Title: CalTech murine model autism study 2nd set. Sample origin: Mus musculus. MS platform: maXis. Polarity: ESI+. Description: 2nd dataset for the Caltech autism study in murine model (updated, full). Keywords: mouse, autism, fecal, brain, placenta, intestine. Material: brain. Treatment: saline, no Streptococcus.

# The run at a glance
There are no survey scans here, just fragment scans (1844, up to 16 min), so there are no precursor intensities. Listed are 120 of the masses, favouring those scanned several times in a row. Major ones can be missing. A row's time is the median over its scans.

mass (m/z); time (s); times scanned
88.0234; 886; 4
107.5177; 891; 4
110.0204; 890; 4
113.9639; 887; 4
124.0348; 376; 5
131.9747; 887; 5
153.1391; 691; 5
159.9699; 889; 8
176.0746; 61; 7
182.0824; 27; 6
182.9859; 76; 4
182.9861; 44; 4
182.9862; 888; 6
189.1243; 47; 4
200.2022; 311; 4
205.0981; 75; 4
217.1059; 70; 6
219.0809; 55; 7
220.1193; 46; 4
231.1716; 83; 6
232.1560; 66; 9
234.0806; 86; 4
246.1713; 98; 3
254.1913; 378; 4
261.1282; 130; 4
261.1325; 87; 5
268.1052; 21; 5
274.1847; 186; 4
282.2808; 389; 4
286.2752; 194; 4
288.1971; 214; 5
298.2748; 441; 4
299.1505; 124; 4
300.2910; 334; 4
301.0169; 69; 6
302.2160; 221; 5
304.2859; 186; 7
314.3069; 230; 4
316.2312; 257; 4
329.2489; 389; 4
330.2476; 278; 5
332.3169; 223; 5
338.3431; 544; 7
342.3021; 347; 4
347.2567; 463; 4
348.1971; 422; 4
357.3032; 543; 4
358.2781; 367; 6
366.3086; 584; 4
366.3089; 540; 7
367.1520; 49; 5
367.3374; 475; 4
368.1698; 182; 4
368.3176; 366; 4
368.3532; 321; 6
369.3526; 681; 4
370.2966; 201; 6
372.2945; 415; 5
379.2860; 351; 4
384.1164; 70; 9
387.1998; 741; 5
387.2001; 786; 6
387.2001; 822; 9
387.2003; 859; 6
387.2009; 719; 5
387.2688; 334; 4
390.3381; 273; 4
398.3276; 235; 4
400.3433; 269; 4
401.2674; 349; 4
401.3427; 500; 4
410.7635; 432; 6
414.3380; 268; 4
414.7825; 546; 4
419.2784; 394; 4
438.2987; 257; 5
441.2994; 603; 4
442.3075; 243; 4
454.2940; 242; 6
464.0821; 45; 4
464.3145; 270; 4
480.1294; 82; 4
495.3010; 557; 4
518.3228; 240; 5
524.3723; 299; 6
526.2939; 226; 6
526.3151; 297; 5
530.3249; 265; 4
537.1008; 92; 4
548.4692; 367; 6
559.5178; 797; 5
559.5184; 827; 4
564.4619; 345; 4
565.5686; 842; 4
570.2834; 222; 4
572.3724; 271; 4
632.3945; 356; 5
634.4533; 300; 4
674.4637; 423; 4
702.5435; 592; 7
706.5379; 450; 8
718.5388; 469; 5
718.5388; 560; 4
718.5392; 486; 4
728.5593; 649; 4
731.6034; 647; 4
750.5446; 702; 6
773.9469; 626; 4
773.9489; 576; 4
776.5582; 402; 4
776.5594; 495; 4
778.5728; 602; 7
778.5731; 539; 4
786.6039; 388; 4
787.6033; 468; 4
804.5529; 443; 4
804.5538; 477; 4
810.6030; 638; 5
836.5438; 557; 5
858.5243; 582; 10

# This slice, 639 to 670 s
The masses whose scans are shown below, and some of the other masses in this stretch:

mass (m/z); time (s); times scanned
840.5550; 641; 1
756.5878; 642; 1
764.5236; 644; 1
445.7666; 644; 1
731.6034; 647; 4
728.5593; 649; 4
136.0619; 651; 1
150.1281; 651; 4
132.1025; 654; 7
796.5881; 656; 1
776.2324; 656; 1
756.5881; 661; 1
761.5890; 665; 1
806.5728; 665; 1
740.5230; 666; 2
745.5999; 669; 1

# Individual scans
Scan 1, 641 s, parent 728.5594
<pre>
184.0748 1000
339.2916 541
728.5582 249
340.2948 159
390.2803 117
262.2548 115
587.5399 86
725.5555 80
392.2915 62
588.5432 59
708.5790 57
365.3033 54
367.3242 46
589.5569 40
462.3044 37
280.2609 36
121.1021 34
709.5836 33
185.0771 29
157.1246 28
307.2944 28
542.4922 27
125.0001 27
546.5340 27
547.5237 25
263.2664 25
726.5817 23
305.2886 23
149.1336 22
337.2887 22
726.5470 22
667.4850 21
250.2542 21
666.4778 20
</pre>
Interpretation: Fragment formulas: 339.2916 C21H39O3+, 184.0748 C5H15NO4P+. Ion formula C41H79NO7P+; adduct and structure open. (p = 0.98)

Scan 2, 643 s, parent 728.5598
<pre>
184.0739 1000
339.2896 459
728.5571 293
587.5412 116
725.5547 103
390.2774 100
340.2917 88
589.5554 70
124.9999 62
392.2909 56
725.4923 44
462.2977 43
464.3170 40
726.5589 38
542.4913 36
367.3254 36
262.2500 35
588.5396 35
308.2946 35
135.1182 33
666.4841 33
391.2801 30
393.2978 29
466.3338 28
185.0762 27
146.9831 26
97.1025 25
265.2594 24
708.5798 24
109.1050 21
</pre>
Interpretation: Ion formula C41H79NO7P+; adduct and structure open. (p = 1.00)

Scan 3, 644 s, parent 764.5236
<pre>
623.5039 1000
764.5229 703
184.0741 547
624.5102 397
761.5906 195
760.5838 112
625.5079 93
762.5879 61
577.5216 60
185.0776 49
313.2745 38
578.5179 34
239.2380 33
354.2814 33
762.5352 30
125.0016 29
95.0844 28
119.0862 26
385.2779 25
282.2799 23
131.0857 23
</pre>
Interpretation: Ion formula C43H75NO8P+; adduct and structure open. (p = 0.99)

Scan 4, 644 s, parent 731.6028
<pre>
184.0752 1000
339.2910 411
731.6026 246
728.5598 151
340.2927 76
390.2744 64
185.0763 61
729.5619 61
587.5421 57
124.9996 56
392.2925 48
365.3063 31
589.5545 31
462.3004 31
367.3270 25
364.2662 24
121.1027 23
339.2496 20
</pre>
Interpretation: Fragments: 392.2925 C20H43NO4P+, 184.0752 C12H10NO+, 124.9996 C2H6O4P+. Ion formula C41H84N2O6P+; adduct and structure open. (p = 1.00)

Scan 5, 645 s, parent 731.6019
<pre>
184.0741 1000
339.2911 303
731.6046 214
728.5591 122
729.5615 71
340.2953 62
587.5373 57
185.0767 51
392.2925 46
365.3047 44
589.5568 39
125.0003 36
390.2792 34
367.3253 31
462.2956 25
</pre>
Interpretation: Ion formula C41H84N2O6P+; adduct and structure open. (p = 1.00)

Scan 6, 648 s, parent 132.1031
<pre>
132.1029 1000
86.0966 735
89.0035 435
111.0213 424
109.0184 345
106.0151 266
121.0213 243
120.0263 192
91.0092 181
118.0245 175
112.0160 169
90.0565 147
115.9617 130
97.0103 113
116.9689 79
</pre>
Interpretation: Mass differences fit C3H6 to 90.0565, CH2O2 to 86.0966. Tentatively Leucine, CC(C)CC(N)C(=O)O or a related isomer (C6H13NO2, [M+H]+).

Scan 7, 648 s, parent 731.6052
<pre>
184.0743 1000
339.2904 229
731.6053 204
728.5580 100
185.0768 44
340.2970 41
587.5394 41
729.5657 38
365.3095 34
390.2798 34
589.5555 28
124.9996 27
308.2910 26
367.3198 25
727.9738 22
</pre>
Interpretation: [M+H]+ of SM 36:1;O2, C41H83N2O6P (rule-based lipid annotation).

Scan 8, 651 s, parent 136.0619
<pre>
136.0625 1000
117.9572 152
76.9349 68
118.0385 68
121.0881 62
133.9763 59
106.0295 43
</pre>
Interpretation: Ion formula probably C5H6N5+.

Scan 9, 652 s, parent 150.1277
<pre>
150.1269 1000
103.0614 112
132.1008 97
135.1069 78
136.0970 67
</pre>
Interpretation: Ion formula probably C10H16N+.

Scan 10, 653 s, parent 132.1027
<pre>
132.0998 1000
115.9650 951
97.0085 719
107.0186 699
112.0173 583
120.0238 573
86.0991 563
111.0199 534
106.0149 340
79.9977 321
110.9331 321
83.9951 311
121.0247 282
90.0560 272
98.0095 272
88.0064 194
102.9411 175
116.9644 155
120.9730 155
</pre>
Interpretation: Mass differences fit C3H6 to 90.0560. Fragments with one fitting formula: 90.0560 C3H8NO2+.

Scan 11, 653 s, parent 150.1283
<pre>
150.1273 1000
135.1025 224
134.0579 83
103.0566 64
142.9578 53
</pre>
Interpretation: Ion formula probably C10H16N+.

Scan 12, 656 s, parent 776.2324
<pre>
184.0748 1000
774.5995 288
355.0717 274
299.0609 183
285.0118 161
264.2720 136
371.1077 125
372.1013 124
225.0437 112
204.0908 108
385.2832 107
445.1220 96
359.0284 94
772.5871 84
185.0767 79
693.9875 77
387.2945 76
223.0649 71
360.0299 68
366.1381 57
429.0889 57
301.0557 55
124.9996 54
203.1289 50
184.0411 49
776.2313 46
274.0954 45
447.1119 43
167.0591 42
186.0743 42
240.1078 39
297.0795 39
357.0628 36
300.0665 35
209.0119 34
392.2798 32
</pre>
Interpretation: Reads as siloxane background ion. This scan alone may not settle the call. (p = 0.93)

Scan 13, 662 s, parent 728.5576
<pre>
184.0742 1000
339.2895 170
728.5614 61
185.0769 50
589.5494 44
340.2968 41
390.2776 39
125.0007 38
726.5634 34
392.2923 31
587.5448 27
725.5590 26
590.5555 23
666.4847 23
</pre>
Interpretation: Peaks explained: 339.2895 C21H39O3+, 184.0742 C5H15NO4P+. Ion formula C41H79NO7P+; adduct and structure open. (p = 0.98)

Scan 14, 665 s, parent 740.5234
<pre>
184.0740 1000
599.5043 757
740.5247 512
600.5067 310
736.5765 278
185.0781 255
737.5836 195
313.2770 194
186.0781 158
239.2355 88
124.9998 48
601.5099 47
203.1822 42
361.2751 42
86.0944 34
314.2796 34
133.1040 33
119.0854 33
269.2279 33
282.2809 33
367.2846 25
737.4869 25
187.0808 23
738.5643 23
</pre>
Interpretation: Ion formula C41H75NO8P+; adduct and structure open. (p = 1.00) Likely class: Glycerophospholipids.

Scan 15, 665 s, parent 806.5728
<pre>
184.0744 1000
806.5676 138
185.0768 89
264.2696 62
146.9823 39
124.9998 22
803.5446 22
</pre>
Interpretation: Fragment formulas: 264.2696 C18H34N+, 184.0744 C5H15NO4P+. Lipid PC 38:6 (C46H80NO8P, [M+H]+); chains and positions are not fixed. (p = 0.92)

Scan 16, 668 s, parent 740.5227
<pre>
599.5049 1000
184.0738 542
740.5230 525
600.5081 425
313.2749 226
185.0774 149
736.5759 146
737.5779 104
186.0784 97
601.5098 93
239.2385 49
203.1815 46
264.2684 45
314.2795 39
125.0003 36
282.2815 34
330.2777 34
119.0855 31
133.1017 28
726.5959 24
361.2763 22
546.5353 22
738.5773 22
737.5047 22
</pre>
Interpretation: Fragment formulas: 599.5049 C39H67O4+, 313.2749 C19H37O3+, 264.2684 C18H34N+, 239.2385 C16H31O+, 184.0738 C5H15NO4P+. Ion formula C41H75NO8P+; adduct and structure open. (p = 1.00) Likely class: Glycerophospholipids.

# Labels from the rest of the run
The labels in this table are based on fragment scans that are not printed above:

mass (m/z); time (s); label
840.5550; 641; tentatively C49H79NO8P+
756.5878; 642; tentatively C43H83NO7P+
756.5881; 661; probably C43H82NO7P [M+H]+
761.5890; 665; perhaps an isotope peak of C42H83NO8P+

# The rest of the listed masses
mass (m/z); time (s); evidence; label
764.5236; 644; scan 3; C43H75NO8P+
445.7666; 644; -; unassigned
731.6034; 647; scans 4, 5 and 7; SM 36:1;O2, C41H83N2O6P [M+H]+
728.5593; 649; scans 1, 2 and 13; C41H79NO7P+
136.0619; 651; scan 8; tentatively C5H6N5+
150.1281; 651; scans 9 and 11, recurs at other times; tentatively C10H16N+ (perhaps background, or a peak's tail)
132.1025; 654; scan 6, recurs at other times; tentatively Leucine or an isomer, C6H13NO2 [M+H]+ (perhaps background, or a peak's tail)
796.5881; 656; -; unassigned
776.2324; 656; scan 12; probably a siloxane background ion
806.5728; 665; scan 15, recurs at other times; PC 38:6, C46H80NO8P [M+H]+ (perhaps background, or a peak's tail)
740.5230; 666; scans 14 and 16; C41H75NO8P+
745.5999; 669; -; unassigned